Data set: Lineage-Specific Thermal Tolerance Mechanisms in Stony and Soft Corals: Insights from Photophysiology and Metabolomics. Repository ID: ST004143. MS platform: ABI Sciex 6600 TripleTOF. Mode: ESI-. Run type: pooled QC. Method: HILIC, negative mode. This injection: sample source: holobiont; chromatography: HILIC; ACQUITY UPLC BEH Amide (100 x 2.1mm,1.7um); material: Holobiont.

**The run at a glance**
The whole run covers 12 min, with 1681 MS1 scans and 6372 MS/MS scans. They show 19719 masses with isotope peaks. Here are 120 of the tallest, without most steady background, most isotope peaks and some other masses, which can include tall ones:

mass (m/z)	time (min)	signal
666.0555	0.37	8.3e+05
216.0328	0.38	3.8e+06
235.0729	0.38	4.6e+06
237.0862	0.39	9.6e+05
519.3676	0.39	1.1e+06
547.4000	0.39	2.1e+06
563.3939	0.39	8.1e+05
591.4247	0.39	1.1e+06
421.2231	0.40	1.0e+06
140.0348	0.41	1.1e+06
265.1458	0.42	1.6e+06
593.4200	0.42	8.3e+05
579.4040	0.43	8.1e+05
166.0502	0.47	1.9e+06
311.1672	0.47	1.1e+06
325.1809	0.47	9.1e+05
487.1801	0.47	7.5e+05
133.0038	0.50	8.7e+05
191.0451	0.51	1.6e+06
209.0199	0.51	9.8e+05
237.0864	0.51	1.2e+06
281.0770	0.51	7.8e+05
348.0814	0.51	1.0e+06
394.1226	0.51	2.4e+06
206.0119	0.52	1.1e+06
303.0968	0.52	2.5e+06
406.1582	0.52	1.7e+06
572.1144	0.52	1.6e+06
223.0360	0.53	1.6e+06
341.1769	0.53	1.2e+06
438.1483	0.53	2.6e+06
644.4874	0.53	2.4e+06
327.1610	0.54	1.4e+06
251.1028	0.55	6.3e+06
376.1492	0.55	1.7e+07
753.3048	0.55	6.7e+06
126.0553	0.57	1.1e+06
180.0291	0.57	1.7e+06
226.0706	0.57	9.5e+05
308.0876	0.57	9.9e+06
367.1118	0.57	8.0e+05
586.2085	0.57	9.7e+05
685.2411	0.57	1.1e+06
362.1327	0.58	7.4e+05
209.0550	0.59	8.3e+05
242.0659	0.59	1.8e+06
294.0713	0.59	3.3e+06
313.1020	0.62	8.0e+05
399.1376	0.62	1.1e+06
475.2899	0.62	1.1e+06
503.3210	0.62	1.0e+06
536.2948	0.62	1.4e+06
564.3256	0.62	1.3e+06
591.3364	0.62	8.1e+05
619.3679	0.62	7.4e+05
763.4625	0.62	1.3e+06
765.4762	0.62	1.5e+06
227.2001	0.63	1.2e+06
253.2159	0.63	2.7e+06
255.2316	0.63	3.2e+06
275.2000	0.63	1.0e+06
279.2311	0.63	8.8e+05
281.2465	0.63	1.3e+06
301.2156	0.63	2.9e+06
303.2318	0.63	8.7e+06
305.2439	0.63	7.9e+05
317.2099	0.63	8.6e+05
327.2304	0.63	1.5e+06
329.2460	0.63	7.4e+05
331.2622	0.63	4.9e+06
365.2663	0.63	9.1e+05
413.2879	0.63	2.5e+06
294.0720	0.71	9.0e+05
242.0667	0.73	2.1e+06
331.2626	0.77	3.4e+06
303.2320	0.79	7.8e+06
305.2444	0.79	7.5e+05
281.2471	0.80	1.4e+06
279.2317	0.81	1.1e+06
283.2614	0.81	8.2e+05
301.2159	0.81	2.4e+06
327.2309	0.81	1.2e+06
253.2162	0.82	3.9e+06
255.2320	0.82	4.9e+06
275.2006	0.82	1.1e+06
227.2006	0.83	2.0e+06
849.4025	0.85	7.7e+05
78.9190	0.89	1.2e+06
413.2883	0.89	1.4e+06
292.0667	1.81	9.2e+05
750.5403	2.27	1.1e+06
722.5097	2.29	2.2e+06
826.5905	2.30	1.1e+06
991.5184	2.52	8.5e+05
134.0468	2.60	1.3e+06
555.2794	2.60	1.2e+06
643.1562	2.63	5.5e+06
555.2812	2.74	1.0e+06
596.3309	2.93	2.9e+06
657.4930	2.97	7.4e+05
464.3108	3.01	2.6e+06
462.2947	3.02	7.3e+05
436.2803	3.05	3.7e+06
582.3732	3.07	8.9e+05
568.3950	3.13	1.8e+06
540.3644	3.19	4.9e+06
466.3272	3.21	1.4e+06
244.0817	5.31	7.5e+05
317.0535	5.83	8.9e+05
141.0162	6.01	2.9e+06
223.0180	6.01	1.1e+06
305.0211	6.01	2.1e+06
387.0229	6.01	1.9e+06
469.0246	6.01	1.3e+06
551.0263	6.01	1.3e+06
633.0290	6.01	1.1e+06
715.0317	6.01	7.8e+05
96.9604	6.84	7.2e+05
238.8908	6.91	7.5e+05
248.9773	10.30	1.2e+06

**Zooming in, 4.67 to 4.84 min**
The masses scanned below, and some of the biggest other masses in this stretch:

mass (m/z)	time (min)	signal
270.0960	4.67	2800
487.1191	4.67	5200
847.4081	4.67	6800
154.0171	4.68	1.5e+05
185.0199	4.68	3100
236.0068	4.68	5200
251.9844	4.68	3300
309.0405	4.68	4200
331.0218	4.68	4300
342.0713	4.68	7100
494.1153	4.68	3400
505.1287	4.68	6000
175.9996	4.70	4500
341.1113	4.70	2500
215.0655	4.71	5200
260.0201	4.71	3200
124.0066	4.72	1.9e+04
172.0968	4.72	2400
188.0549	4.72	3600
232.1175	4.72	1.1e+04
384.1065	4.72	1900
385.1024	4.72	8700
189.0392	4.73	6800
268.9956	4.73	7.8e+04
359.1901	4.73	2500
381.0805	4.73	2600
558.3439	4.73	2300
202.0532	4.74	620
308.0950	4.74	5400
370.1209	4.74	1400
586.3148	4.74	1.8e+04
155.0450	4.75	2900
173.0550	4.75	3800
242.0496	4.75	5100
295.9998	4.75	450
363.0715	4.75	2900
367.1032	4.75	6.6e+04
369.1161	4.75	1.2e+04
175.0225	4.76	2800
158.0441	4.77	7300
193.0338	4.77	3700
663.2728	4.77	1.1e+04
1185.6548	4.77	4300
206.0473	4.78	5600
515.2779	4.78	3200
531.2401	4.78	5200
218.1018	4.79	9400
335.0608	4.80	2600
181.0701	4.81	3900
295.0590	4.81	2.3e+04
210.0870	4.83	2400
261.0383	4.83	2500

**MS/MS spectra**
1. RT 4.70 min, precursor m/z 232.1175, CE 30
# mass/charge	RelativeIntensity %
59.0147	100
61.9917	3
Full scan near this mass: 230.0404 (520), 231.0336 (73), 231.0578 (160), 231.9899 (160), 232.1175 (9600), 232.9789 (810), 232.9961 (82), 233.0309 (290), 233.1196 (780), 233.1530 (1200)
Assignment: Ion C10H18NO5-, likely [M-H]- of C10H19NO5; structure open. This scan alone may not settle the call. (p = 0.84).
Peak formulas, by exact mass: 59.0147: C2H3O2- (C8H15NO3 lost)

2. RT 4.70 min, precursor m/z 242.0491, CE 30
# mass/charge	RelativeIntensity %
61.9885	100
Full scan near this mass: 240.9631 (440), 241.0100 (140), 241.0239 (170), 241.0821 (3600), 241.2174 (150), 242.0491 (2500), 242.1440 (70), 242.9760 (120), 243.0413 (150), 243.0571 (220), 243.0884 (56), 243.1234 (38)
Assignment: Composition C6H12NO9-; not identified further. This scan alone may not settle the call. (p = 0.96)

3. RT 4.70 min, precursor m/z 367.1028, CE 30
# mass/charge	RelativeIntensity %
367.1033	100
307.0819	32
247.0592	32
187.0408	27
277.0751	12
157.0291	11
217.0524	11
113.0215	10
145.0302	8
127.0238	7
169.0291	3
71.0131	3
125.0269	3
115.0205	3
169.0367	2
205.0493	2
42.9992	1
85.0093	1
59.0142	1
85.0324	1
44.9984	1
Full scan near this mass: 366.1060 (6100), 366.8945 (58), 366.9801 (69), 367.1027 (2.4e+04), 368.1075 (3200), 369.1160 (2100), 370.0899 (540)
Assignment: Precursor loses C2H4O2 to 307.0819, C6H12O6 to 187.0408. By mass alone: 71.0131 C3H3O2-. Formula: undetermined. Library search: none.

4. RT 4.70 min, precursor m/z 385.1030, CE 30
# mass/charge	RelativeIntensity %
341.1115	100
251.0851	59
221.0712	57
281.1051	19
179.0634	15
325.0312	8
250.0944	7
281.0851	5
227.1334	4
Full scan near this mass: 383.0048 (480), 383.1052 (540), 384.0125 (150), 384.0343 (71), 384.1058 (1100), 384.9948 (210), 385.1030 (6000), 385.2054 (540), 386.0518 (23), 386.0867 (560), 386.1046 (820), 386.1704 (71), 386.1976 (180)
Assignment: Precursor loses CO2 to 341.1115. Formula candidates: C12H22N2O10P- 0.18. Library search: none.

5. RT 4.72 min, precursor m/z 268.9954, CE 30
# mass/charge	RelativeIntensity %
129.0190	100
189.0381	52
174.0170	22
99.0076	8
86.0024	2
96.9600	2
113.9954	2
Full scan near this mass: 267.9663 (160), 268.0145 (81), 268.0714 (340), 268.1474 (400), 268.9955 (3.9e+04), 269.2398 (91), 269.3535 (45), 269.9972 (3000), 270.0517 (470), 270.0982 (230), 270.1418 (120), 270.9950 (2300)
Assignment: Ion C7H9O9S-, likely [M-H]- of C7H10O9S; structure open. (p = 0.74).
Peak formulas, by exact mass: 99.0076: C4H3O3- (C3H6O6S lost) | 129.0190: C5H5O4- (C2H4O5S lost) | 189.0381: C7H9O6- (SO3 lost)
Possible structures for C7H10O9S [M-H]- (probability): COC1=C(OS(=O)(=O)O)C(=O)OC1C(O)CO (in silico), p=0.13 | COC1=C(OS(=O)(=O)O)C(C(O)CO)OC1=O (in silico), p=0.08 | none of these, p=0.79

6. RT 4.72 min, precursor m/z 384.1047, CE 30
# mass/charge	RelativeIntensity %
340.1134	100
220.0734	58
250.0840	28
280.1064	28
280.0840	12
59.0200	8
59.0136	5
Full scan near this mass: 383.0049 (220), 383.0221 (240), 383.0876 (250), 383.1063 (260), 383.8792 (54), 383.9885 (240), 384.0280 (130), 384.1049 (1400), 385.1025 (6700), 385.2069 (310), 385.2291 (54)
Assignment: Precursor loses CO2 to 340.1134. Formula candidates: C13H23NO10P- 0.50; C15H18N3O9- 0.39. If right, neutral C13H24NO10P, [M-H]-. If C13H23NO10P-: fragments: 340.1134 C12H23NO8P-, 280.0840 C13H14NO6-, 250.0840 C9H17NO5P-, 220.0734 C8H15NO4P-, 59.0136 C2H3O2-. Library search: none.

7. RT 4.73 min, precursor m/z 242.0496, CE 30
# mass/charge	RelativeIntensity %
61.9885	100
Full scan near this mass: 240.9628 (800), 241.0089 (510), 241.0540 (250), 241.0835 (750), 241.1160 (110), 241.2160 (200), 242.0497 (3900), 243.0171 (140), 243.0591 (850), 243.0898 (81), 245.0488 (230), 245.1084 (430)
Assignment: Composition C6H12NO9-; not identified further. This scan alone may not settle the call. (p = 0.96)

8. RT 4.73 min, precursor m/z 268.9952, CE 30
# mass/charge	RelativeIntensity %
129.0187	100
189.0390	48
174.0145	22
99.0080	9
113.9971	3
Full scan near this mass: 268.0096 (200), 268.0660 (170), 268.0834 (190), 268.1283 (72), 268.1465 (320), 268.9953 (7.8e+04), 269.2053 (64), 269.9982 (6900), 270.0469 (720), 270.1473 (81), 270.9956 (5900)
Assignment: Ion C7H9O9S-, likely [M-H]- of C7H10O9S; structure open. (p = 0.74).
Peak formulas, by exact mass: 99.0080: C4H3O3- (C3H6O6S lost) | 129.0187: C5H5O4- (C2H4O5S lost) | 189.0390: C7H9O6- (SO3 lost)
Possible structures for C7H10O9S [M-H]- (probability): COC1=C(OS(=O)(=O)O)C(=O)OC1C(O)CO (in silico), p=0.13 | COC1=C(OS(=O)(=O)O)C(C(O)CO)OC1=O (in silico), p=0.08 | none of these, p=0.79

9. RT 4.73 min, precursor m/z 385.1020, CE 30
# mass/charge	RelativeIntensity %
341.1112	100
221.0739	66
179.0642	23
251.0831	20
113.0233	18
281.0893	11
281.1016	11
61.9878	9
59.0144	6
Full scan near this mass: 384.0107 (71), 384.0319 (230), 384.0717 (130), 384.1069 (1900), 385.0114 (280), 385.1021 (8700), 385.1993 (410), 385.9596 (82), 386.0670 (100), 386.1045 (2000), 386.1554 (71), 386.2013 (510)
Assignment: Precursor loses CO2 to 341.1112. By mass alone: 59.0144 C2H3O2-. Formula: undetermined. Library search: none.

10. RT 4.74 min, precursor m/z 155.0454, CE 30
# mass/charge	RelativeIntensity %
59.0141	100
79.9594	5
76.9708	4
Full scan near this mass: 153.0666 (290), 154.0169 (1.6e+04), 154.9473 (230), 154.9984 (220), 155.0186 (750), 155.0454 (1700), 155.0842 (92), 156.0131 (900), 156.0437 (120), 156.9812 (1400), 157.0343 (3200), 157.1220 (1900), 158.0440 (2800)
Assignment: Composition C6H7N2O3-; not identified further. Another ion of the same compound would help confirm this. (p = 0.97).
Peak formulas, by exact mass: 59.0141: C2H3O2- (C4H4N2O lost)

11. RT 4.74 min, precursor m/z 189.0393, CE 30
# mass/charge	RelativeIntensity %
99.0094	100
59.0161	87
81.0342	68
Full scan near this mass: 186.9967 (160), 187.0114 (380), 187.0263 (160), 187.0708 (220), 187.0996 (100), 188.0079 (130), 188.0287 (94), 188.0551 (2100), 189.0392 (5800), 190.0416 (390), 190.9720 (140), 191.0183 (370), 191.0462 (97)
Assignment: Elutes with scan 5, whose fragments include this mass, so it may be a piece broken off in the ion source. Going by this scan only: Ion C7H9O6-, likely [M-H]- of C7H10O6; structure open. (p = 0.86).
Peak formulas, by exact mass: 81.0342: C5H5O- (C2H4O5 lost) | 99.0094: C4H3O3- (C3H6O3 lost)
Possible structures for C7H10O6 [M-H]- (probability): 3-Dehydroquinic acid, O=C1CC(O)(C(=O)O)CC(O)C1O, p=0.41 | 4-O-acetyl 1-O-(hydroxymethyl) butanedioate, CC(=O)OC(=O)CCC(=O)OCO, p=0.05 | 2,2-dihydroxy-3-methyl-1,4-dioxocane-5,8-dione, CC1OC(=O)CCC(=O)OC1(O)O, p=0.04 | none of these, p=0.50

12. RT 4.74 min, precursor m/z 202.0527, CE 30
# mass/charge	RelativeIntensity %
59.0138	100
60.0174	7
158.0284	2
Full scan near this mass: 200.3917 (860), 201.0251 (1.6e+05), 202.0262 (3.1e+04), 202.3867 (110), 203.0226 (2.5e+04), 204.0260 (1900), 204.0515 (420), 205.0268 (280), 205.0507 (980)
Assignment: By mass alone: 59.0138 C2H3O2-. Formula candidates: C8H12NO3S- 0.64; C11H8NO3- 0.15. If right, neutral C8H13NO3S, [M-H]-. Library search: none. The spectrum may be mixed.

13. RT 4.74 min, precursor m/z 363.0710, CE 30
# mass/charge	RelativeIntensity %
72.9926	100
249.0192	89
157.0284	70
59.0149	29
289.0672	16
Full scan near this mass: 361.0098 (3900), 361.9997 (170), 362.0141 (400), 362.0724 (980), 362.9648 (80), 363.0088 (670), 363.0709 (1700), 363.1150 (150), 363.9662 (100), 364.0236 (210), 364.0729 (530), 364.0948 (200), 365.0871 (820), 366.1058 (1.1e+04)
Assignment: Tentative composition C17H15O9-. (p = 0.52).
Peak formulas, by exact mass: 59.0149: C2H3O2- | 72.9926: C2HO3-

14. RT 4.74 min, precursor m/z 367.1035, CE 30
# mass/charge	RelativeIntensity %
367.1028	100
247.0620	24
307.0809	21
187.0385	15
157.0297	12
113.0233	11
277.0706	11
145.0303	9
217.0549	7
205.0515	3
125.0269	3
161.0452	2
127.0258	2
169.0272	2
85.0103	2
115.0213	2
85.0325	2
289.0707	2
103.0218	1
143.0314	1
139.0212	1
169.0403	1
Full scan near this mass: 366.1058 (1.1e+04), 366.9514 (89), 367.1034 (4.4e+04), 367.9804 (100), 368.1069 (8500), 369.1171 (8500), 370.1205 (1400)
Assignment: Precursor loses C2H4O2 to 307.0809, C6H10O5 to 205.0515, C6H12O6 to 187.0385. Formula: undetermined. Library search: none.

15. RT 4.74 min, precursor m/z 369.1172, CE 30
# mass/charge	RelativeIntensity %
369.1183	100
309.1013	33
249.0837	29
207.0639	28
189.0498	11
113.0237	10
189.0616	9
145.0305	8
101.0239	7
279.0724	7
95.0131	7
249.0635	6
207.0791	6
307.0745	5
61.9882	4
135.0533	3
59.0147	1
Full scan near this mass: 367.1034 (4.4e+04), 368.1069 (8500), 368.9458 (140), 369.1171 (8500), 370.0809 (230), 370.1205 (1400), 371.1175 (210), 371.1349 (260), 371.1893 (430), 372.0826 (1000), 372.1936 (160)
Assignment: Composition C17H21O9-; not identified further. This scan alone may not settle the call.

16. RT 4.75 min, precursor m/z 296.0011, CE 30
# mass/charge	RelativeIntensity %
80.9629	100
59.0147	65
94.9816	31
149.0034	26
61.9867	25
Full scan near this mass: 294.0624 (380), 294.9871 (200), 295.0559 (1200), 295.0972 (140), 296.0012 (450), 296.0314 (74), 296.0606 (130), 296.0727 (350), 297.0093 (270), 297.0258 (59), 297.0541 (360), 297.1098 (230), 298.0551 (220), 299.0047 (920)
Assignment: By mass alone: 59.0147 C2H3O2-. Formula candidates: C9H11ClNO6S- 0.12. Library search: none. The spectrum may be mixed.

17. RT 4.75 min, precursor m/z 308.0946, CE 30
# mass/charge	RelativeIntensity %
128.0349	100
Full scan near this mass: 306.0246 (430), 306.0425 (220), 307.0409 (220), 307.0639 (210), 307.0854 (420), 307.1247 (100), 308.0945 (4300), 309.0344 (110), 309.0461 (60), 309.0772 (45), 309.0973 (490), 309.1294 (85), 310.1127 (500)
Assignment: [M-H]- of C11H19NO9; a weak lead is NC(CCC(=O)OC1OC(CO)C(O)C(O)C1O)C(=O)O or something close to it. This scan alone may not settle the call. (p = 0.50).
Peak formulas, by exact mass: 128.0349: C5H6NO3- (C6H12O6 lost)
Possible structures for C11H19NO9 [M-H]- (probability): NC(CCC(=O)OC1OC(CO)C(O)C(O)C1O)C(=O)O, p=0.30 | none of these, p=0.70

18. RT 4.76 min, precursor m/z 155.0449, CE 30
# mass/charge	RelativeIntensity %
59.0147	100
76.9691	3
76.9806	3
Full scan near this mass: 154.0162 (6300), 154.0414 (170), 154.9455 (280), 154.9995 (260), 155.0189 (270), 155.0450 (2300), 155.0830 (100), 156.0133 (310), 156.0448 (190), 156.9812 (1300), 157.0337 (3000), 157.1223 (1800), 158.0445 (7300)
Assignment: Tentative composition C6H7N2O3-. Another ion of the same compound would help confirm this. (p = 0.89).
Peak formulas, by exact mass: 59.0147: C2H3O2- (C4H4N2O lost)

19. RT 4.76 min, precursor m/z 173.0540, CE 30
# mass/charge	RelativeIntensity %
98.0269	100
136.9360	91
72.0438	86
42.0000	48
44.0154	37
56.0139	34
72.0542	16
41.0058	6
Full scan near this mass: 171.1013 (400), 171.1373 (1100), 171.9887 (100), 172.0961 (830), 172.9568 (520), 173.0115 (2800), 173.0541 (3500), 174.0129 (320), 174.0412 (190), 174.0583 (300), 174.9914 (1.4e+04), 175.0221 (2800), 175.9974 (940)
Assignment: Ion C6H9N2O4-, likely [M-H]- of C6H10N2O4; structure open. Much of the strong signal is not assigned to this ion.

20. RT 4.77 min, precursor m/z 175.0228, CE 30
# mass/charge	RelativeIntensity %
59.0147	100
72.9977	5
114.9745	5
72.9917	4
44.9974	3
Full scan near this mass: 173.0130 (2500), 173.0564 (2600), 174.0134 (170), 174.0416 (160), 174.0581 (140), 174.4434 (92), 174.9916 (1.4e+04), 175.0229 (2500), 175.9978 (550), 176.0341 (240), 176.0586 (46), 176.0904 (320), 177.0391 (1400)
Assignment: Composition C6H7O6-; not identified further. This scan alone may not settle the call. (p = 0.94) The spectrum may be mixed.
Peak formulas, by exact mass: 59.0147: C2H3O2- (C4H4O4 lost)

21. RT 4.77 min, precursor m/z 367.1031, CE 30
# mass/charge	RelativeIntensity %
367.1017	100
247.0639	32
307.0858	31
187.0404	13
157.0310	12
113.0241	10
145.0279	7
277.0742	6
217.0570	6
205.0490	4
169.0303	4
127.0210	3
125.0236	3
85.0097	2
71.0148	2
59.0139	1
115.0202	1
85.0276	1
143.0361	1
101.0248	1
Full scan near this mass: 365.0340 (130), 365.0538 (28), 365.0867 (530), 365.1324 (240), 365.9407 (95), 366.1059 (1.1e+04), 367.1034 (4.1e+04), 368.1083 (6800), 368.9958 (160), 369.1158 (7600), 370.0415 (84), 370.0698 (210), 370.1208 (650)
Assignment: Precursor loses C6H10O5 to 205.0490, C6H12O6 to 187.0404. By mass alone: 71.0148 C3H3O2-. Formula candidates: C14H23O9S- 0.22. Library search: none.

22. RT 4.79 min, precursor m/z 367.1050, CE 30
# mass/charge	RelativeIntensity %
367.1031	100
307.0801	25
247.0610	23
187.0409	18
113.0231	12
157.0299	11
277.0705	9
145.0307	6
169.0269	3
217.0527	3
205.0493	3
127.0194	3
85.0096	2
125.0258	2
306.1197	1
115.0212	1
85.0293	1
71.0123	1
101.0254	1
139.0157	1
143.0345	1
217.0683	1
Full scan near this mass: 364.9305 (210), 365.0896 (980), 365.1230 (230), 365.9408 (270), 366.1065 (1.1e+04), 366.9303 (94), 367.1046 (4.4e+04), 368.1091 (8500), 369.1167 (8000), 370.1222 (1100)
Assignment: Precursor loses C6H12O6 to 187.0409. By mass alone: 71.0123 C3H3O2-. Formula: undetermined. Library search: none.

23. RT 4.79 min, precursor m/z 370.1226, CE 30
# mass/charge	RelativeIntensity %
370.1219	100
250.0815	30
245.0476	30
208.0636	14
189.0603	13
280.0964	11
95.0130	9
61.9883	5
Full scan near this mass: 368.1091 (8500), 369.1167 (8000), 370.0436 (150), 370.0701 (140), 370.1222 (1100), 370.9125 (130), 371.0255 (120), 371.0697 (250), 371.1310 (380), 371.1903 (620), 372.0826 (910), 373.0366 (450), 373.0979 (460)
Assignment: Tentative composition C17H21O9-. The selected precursor is its M+1 isotope peak.

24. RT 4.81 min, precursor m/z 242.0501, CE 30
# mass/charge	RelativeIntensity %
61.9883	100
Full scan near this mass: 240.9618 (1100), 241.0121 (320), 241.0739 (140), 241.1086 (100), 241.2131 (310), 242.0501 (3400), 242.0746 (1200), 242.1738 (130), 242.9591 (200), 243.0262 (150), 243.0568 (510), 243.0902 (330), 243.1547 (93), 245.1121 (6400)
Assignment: Composition C6H12NO9-; not identified further. This scan alone may not settle the call. (p = 0.96)

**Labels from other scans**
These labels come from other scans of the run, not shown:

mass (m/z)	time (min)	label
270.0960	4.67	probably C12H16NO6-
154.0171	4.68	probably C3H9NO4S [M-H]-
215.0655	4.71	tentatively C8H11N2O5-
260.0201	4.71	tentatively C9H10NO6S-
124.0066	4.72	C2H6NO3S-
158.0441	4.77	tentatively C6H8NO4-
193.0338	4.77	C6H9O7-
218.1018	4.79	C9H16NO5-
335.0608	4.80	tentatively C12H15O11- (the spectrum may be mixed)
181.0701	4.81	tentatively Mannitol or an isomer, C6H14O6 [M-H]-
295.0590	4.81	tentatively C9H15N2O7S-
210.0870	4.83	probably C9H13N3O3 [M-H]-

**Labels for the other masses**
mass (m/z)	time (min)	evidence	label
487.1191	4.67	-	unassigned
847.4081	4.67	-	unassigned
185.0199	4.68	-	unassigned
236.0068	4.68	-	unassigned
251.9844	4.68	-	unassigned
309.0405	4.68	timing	probably [2M-H]- of the molecule that gives 154.0171 (C3H9NO4S)
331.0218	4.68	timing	probably [2M+Na-2H]- of the molecule that gives 154.0171 (C3H9NO4S)
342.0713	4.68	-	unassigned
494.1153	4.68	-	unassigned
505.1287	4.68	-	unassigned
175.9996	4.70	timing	probably [M+Na-2H]- of the molecule that gives 154.0171 (C3H9NO4S)
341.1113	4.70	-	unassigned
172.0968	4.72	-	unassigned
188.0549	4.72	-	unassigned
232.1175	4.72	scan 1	probably C10H19NO5 [M-H]-
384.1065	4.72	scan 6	unassigned
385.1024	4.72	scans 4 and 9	unassigned
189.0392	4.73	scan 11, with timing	C7H9O6-, probably an in-source fragment of the molecule that gives 268.9956 (C7H10O9S)
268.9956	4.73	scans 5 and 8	probably C7H10O9S [M-H]-
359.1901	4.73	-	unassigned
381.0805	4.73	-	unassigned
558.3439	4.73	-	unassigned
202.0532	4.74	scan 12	unassigned
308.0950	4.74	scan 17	tentatively NC(CCC(=O)OC1OC(CO)C(O)C(O)C1O)C(=O)O or an isomer, C11H19NO9 [M-H]-
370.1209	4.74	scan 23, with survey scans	probably an isotope peak of 369.1161
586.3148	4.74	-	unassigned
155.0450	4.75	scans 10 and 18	probably C6H7N2O3-
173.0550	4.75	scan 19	probably C6H10N2O4 [M-H]- (the spectrum may be mixed)
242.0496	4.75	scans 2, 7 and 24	probably C6H12NO9-
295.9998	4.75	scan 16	unassigned
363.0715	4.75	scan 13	tentatively C17H15O9-
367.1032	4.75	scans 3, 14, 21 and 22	unassigned
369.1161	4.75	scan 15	probably C17H21O9-
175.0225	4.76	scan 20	probably C6H7O6- (the spectrum may be mixed)
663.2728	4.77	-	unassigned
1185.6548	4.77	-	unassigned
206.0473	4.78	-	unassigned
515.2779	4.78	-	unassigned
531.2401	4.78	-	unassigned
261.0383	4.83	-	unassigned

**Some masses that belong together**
- At 4.68 min, 4 masses probably come from one molecule, C3H9NO4S: 154.0171 [M-H]-, 175.9996 [M+Na-2H]-, 309.0405 [2M-H]- and 331.0218 [2M+Na-2H]-.
- At 4.73 min, 2 masses probably come from one molecule, C7H10O9S: 268.9956 [M-H]- and 189.0392 fragment.